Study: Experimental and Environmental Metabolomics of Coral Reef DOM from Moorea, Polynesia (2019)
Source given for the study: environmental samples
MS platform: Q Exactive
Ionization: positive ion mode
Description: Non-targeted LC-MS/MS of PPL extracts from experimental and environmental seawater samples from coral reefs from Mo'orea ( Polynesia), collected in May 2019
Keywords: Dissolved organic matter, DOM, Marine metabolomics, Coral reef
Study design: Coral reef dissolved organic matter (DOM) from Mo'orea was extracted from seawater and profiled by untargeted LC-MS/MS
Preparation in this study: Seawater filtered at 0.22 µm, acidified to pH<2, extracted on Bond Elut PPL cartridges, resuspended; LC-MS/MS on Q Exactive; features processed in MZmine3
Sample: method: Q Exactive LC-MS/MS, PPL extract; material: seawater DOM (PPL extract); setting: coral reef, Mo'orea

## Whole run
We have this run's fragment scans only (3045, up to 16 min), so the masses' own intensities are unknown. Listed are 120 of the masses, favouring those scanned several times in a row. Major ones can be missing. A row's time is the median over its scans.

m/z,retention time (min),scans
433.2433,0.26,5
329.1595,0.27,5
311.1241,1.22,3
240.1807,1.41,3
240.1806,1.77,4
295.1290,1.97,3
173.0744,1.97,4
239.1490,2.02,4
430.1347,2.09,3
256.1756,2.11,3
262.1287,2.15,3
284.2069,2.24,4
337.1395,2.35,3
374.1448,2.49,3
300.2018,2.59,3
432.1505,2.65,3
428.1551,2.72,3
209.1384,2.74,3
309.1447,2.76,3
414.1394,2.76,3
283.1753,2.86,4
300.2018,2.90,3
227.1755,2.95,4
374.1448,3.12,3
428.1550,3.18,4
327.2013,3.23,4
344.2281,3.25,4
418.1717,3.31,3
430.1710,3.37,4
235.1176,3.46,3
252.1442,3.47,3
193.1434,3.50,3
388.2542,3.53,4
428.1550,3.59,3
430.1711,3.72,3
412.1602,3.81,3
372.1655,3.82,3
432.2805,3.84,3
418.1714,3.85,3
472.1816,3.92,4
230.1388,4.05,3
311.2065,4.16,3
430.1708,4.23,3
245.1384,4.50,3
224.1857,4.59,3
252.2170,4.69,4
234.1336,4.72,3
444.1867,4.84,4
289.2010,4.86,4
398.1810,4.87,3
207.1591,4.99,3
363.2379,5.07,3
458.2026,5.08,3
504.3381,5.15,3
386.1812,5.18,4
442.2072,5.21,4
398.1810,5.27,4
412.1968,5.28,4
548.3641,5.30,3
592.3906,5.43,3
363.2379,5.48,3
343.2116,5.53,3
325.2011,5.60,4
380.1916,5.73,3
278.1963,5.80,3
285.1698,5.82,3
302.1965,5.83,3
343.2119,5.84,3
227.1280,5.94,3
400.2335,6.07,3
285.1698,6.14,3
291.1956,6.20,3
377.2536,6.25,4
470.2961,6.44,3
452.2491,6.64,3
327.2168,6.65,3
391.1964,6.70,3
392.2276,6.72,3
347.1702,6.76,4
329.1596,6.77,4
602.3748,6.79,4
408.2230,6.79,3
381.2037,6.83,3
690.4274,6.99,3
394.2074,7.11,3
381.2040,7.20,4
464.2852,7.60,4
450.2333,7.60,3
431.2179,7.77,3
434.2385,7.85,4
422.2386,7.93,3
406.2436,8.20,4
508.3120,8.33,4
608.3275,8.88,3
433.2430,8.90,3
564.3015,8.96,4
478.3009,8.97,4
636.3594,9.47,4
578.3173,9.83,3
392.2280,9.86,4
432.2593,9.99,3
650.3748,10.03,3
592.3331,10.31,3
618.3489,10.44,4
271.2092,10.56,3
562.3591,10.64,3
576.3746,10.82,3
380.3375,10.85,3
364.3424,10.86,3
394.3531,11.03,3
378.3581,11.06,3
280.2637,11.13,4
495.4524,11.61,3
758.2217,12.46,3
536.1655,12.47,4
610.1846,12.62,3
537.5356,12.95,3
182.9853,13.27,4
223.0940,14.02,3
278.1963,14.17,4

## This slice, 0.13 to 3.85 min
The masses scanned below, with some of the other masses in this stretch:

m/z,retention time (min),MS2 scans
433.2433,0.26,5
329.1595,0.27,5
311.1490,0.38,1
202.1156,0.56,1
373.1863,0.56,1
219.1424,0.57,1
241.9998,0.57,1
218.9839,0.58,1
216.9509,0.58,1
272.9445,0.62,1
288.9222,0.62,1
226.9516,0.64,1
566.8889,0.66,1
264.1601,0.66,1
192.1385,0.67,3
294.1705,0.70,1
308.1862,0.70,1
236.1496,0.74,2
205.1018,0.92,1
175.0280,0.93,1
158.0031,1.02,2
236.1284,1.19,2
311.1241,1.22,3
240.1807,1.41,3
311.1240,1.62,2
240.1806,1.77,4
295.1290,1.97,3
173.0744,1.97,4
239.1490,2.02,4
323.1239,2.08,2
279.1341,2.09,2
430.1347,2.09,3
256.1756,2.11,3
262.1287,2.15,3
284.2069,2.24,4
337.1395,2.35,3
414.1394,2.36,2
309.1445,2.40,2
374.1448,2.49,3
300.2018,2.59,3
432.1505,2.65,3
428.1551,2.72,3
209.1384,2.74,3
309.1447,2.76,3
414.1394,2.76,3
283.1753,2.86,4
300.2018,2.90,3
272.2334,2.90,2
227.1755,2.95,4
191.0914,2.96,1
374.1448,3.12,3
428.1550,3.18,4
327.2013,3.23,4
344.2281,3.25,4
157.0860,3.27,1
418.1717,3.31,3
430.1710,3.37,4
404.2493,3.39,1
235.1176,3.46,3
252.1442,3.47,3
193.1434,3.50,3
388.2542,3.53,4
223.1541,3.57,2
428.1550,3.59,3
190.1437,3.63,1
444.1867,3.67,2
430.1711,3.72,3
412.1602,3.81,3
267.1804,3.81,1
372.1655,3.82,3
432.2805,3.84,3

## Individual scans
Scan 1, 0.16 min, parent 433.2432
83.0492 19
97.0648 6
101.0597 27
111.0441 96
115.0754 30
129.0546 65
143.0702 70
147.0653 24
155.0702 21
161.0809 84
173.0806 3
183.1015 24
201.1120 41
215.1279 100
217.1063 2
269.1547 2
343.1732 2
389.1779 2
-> Likely formula C21H36O9 ([M+H]+, ion C21H37O9+). Confidence 0.75.
Peak formulas, by exact mass: m/z 83.0492 C5H7O+; m/z 97.0648 C6H9O+; m/z 101.0597 C5H9O2+; m/z 111.0441 C6H7O2+; m/z 115.0754 C6H11O2+; m/z 143.0702 C7H11O3+; m/z 155.0702 C8H11O3+; m/z 161.0809 C7H13O4+; m/z 183.1015 C10H15O3+; m/z 201.1120 C10H17O4+; m/z 215.1279 C11H19O4+

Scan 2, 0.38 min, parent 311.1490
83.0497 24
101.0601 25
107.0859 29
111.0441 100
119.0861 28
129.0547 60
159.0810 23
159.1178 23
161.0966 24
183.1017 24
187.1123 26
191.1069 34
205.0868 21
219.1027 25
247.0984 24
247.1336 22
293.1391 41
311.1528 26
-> Likely formula C16H22O6 ([M+H]+, ion C16H23O6+). Confidence 0.83.
Peak formulas, by exact mass: m/z 83.0497 C5H7O+; m/z 101.0601 C5H9O2+; m/z 107.0859 C8H11+; m/z 111.0441 C6H7O2+; m/z 119.0861 C9H11+; m/z 159.0810 C11H11O+; m/z 159.1178 C12H15+; m/z 161.0966 C11H13O+; m/z 183.1017 C10H15O3+; m/z 187.1123 C13H15O+; m/z 191.1069 C12H15O2+; m/z 205.0868 C12H13O3+; m/z 219.1027 C13H15O3+ loss of C3H8O3; m/z 247.1336 C15H19O3+ loss of CH2O2 + H2O; m/z 293.1391 C16H21O5+ loss of H2O; m/z 311.1528 C16H23O6+ (precursor)

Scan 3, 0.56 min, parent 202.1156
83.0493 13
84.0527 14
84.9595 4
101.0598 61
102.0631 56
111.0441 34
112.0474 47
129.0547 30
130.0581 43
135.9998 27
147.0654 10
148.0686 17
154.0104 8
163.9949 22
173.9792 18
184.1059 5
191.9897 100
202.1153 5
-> Ion formula C10H17O4+; adduct and structure open. What was isolated is the M+1 isotope of that ion.

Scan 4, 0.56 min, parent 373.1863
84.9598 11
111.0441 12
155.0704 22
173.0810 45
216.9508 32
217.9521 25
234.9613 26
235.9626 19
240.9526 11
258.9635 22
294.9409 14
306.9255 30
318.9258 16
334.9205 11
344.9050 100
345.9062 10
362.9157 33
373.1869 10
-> Tentative composition C18H29O8+. A better scan would help confirm this. Some main peaks are unassigned, so the spectrum may be mixed.

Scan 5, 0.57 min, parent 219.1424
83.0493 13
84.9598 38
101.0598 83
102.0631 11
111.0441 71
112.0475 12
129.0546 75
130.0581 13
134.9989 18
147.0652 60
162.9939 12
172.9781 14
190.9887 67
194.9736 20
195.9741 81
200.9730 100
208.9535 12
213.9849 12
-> Tentative composition C10H20NO4+. What was isolated is the M+1 isotope of that ion.

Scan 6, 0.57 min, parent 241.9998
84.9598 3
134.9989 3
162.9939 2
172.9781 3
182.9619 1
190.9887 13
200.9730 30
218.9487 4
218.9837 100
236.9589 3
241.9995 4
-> Reads as inorganic or metal-containing ion. Confidence 0.80.

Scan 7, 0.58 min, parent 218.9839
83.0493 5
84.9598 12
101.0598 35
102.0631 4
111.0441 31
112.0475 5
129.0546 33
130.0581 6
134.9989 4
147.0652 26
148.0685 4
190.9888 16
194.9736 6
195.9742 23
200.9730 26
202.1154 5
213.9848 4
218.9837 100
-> Reads as inorganic or metal-containing ion. A better scan would help confirm this. Confidence 0.78.

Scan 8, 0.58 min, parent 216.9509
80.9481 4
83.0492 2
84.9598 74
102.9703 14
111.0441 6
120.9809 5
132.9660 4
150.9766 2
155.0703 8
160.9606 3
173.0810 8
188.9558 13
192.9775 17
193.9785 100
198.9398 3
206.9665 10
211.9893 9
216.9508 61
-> Reads as inorganic or metal-containing ion. Confidence 0.80.

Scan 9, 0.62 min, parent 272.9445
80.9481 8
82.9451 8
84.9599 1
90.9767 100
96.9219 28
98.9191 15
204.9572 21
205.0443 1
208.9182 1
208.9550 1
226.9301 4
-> Reads as inorganic or metal-containing ion. Confidence 0.80.

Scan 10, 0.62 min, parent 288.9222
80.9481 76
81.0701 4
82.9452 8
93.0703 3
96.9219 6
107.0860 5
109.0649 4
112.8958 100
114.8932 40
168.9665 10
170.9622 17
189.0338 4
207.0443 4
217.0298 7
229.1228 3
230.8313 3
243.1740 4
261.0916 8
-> Reads as inorganic or metal-containing ion. Confidence 0.80.

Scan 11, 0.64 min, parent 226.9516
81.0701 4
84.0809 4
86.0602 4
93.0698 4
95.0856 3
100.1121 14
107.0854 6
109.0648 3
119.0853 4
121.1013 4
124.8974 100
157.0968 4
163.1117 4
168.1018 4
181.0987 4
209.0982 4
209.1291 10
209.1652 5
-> Reads as salt cluster ion. A better scan would help confirm this. Confidence 0.95.

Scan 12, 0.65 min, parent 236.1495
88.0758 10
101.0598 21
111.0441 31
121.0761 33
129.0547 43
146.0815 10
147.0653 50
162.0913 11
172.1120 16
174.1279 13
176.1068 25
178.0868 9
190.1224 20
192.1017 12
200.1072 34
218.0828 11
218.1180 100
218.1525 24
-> Ion formula C10H22NO5+; adduct and structure open. A better scan would help confirm this.

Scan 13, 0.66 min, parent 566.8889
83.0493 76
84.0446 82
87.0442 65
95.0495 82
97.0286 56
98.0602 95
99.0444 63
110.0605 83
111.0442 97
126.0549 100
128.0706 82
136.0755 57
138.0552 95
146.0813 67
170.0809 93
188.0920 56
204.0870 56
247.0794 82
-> Reads as salt cluster ion. A better scan would help confirm this. Confidence 0.78.

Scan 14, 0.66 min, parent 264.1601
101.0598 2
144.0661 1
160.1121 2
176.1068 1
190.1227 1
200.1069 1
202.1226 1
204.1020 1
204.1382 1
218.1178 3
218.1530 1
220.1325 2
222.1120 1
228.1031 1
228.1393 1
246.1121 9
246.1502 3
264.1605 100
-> Ion formula C15H22NO3+; adduct and structure open. Confidence 0.95.
Peak formulas, by exact mass: m/z 101.0598 C5H9O2+; m/z 144.0661 C6H10NO3+; m/z 160.1121 C11H14N+; m/z 176.1068 C11H14NO+ loss of C4H8O2; m/z 190.1227 C12H16NO+ loss of C3H6O2; m/z 200.1069 C13H14NO+; m/z 202.1226 C13H16NO+ loss of C2H6O2; m/z 204.1020 C12H14NO2+ loss of C3H8O; m/z 204.1382 C13H18NO+ loss of C2H4O2; m/z 218.1178 C13H16NO2+ loss of C2H6O; m/z 220.1325 C13H18NO2+ loss of C2H4O; m/z 222.1120 C12H16NO3+ loss of C3H6; m/z 228.1393 C15H18NO+ loss of 2 H2O; m/z 264.1605 C15H22NO3+ (precursor)

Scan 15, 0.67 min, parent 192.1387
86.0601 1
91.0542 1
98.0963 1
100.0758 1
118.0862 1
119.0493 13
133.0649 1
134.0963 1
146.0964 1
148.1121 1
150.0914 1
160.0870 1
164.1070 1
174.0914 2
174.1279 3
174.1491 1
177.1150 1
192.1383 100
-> Ion formula C12H18NO+; adduct and structure open. A better scan would help confirm this. Confidence 0.92.
Peak formulas, by exact mass: m/z 86.0601 C4H8NO+; m/z 91.0542 C7H7+; m/z 98.0963 C6H12N+ loss of C6H6O; m/z 100.0758 C5H10NO+ loss of C7H8; m/z 119.0493 C8H7O+ loss of C4H11N; m/z 133.0649 C9H9O+ loss of C3H9N; m/z 134.0963 C9H12N+ loss of C3H6O; m/z 146.0964 C10H12N+ loss of C2H6O; m/z 148.1121 C10H14N+ loss of C2H4O; m/z 150.0914 C9H12NO+ loss of C3H6; m/z 164.1070 C10H14NO+ loss of C2H4; m/z 174.1279 C12H16N+ loss of H2O; m/z 192.1383 C12H18NO+ (precursor)

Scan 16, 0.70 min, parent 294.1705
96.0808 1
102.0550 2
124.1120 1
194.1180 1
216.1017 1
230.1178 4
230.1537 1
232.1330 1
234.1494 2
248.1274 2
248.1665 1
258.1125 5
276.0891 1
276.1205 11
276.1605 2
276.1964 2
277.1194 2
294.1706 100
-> Ion formula C16H24NO4+; adduct and structure open. A better scan would help confirm this.

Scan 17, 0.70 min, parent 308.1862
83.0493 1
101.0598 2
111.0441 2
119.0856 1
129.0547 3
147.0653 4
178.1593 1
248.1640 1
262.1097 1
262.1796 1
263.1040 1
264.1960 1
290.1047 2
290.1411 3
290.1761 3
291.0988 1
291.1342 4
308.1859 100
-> Ion formula C17H26NO4+; adduct and structure open. A better scan would help confirm this. Confidence 0.91.
Peak formulas, by exact mass: m/z 83.0493 C5H7O+; m/z 101.0598 C5H9O2+; m/z 111.0441 C6H7O2+; m/z 119.0856 C9H11+; m/z 178.1593 C12H20N+; m/z 248.1640 C15H22NO2+ loss of C2H4O2; m/z 262.1796 C16H24NO2+ loss of CH2O2; m/z 264.1960 C16H26NO2+ loss of CO2; m/z 290.1761 C17H24NO3+ loss of H2O; m/z 308.1859 C17H26NO4+ (precursor)

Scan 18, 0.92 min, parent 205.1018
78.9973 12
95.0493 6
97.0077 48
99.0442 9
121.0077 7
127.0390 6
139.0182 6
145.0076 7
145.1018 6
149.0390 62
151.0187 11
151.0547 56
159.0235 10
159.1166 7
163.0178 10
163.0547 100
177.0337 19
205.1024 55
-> Formula candidates: C16H13+ 0.63. If C16H13+: peaks explained: 163.0547 C13H7+, 151.0547 C12H7+. Mass differences fit C3H6 to 163.0547, C4H8 to 149.0390.

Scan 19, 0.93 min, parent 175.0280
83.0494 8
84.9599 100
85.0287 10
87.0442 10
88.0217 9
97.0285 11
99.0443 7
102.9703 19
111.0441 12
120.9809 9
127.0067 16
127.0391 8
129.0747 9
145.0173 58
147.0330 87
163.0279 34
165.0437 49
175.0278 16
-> Reads as calcium adduct ion (CaC5H11O4+). Confidence 0.67.

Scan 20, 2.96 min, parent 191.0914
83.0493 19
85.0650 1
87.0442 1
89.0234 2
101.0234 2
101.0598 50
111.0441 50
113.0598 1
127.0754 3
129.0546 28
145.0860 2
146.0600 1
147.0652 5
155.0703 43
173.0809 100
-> Ion formula C8H15O5+; adduct and structure open. Confidence 1.00.
Peak formulas, by exact mass: m/z 83.0493 C5H7O+; m/z 101.0598 C5H9O2+ loss of C3H6O3; m/z 111.0441 C6H7O2+; m/z 155.0703 C8H11O3+ loss of 2 H2O; m/z 173.0809 C8H13O4+ loss of H2O

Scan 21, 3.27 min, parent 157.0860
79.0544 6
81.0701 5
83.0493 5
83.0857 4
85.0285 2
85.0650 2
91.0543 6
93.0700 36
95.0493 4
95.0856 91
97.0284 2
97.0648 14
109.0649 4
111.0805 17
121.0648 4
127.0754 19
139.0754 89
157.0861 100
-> Likely formula C8H12O3 ([M+H]+, ion C8H13O3+). Confidence 0.98.
Peak formulas, by exact mass: m/z 79.0544 C6H7+ loss of C2H6O3; m/z 81.0701 C6H9+ loss of C2H4O3; m/z 83.0493 C5H7O+ loss of C3H6O2; m/z 83.0857 C6H11+ loss of C2H2O3; m/z 91.0543 C7H7+; m/z 93.0700 C7H9+ loss of CH2O2 + H2O; m/z 95.0493 C6H7O+ loss of C2H6O2; m/z 95.0856 C7H11+ loss of CH2O3; m/z 97.0648 C6H9O+ loss of C2H4O2; m/z 111.0805 C7H11O+ loss of CH2O2; m/z 121.0648 C8H9O+ loss of 2 H2O; m/z 127.0754 C7H11O2+ loss of CH2O; m/z 139.0754 C8H11O2+ loss of H2O; m/z 157.0861 C8H13O3+ (precursor)

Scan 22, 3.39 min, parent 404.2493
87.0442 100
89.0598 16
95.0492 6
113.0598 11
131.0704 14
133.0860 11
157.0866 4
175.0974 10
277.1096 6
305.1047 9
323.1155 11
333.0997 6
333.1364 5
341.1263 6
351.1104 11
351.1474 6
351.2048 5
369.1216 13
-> Ion formula C16H38NO10+; adduct and structure open. Another ion of the same compound would help confirm this. Confidence 0.91.
Peak formulas, by exact mass: m/z 87.0442 C4H7O2+; m/z 89.0598 C4H9O2+; m/z 95.0492 C6H7O+; m/z 113.0598 C6H9O2+; m/z 131.0704 C6H11O3+; m/z 133.0860 C6H13O3+; m/z 157.0866 C8H13O3+; m/z 175.0974 C8H15O4+

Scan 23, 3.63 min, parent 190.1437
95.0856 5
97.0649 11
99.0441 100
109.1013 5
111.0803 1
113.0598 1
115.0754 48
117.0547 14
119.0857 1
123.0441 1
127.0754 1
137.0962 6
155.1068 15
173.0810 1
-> Ion formula C9H20NO3+; adduct and structure open. Confidence 1.00.
Peak formulas, by exact mass: m/z 95.0856 C7H11+; m/z 97.0649 C6H9O+; m/z 99.0441 C5H7O2+; m/z 109.1013 C8H13+; m/z 115.0754 C6H11O2+ loss of C3H9NO; m/z 117.0547 C5H9O3+ loss of C4H11N; m/z 137.0962 C9H13O+ loss of 2 H2O + NH3; m/z 155.1068 C9H15O2+ loss of H2O + NH3

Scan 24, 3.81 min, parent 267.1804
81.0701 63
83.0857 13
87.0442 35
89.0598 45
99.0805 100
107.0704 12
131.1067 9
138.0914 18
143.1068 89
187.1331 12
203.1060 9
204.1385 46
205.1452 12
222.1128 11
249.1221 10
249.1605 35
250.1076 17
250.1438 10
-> Likely formula C12H26O6 ([M+H]+, ion C12H27O6+). Confidence 0.99. Likely class: Organooxygen compounds.
Peak formulas, by exact mass: m/z 81.0701 C6H9+; m/z 83.0857 C6H11+; m/z 87.0442 C4H7O2+; m/z 89.0598 C4H9O2+; m/z 99.0805 C6H11O+; m/z 107.0704 C4H11O3+; m/z 131.1067 C7H15O2+; m/z 143.1068 C8H15O2+; m/z 187.1331 C10H19O3+

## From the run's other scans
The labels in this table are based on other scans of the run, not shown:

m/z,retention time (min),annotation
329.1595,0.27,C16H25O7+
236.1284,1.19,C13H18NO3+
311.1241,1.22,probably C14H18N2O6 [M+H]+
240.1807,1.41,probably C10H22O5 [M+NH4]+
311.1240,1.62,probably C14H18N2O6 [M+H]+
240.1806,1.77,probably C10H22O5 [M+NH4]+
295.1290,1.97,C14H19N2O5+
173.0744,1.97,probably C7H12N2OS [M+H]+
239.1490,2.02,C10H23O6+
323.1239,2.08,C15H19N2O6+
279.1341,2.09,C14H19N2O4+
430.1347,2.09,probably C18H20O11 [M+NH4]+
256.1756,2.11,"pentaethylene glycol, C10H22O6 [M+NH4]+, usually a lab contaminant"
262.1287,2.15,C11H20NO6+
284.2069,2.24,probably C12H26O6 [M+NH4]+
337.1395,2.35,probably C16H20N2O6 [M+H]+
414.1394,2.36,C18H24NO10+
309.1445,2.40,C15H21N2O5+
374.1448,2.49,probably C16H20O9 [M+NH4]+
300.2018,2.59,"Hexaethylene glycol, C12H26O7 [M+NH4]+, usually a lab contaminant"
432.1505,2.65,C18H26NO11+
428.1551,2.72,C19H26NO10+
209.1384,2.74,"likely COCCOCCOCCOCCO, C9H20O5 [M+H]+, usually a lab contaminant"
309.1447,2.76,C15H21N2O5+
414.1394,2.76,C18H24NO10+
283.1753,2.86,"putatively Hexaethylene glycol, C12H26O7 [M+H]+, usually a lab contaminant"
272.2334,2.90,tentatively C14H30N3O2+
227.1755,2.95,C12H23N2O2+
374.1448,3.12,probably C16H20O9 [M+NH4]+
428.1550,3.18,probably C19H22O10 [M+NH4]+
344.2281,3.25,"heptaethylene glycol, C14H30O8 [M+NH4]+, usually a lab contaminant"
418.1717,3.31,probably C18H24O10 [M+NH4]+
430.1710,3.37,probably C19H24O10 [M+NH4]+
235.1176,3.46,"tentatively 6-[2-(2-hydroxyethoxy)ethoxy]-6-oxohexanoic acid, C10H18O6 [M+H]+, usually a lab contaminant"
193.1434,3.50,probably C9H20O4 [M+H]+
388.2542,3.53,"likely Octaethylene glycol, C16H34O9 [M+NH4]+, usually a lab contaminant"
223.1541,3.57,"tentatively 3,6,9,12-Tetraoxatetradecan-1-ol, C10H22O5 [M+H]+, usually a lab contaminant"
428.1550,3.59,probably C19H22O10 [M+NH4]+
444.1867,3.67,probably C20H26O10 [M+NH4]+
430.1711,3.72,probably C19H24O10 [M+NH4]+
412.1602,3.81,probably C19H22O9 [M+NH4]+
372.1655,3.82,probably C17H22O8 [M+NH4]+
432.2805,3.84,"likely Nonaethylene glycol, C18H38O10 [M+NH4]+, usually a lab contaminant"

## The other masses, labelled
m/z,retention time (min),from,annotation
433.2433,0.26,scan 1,probably C21H36O9 [M+H]+
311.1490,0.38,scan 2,probably C16H22O6 [M+H]+
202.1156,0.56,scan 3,perhaps an isotope peak of C10H17O4+
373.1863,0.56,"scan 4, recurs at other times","tentatively C18H29O8+ (the spectrum may be mixed) (perhaps background, or a peak's tail)"
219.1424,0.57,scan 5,perhaps an isotope peak of C10H20NO4+
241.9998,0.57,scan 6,probably an inorganic or metal-containing ion
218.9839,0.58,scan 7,probably an inorganic or metal-containing ion
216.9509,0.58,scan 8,probably an inorganic or metal-containing ion
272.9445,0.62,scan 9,probably an inorganic or metal-containing ion
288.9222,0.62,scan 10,probably an inorganic or metal-containing ion
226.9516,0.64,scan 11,probably a salt cluster ion
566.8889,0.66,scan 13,probably a salt cluster ion
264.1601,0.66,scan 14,C15H22NO3+
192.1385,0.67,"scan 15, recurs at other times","probably C12H18NO+ (perhaps background, or a peak's tail)"
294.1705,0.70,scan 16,probably C16H24NO4+
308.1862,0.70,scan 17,probably C17H26NO4+
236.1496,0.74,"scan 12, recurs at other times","probably C10H22NO5+ (perhaps background, or a peak's tail)"
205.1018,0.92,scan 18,no label
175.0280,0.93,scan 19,probably a calcium adduct ion
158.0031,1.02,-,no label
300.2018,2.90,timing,"probably [M+NH4]+ of the molecule that gives 283.1753 (putatively Hexaethylene glycol), usually a lab contaminant"
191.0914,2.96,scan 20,C8H15O5+
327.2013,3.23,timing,"probably [M+H]+ of the molecule that gives 344.2281 (heptaethylene glycol), usually a lab contaminant"
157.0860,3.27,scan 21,probably C8H12O3 [M+H]+
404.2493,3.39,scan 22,probably C16H38NO10+
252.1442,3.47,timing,"probably [M+NH4]+ of the molecule that gives 235.1176 (C10H18O6), usually a lab contaminant"
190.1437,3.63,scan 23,C9H20NO3+
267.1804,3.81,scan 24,"probably C12H26O6 [M+H]+, in a PEG-type series, so probably a contaminant"

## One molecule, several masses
- At 2.86 min, 2 masses probably come from one molecule, putatively Hexaethylene glycol (C12H26O7), usually a lab contaminant: 283.1753 [M+H]+ and 300.2018 [M+NH4]+.
- At 3.25 min, 2 masses probably come from one molecule, heptaethylene glycol (C14H30O8), usually a lab contaminant: 344.2281 [M+NH4]+ and 327.2013 [M+H]+.
- At 3.46 min, 2 masses probably come from one molecule, tentatively 6-[2-(2-hydroxyethoxy)ethoxy]-6-oxohexanoic acid (C10H18O6), usually a lab contaminant: 235.1176 [M+H]+ and 252.1442 [M+NH4]+.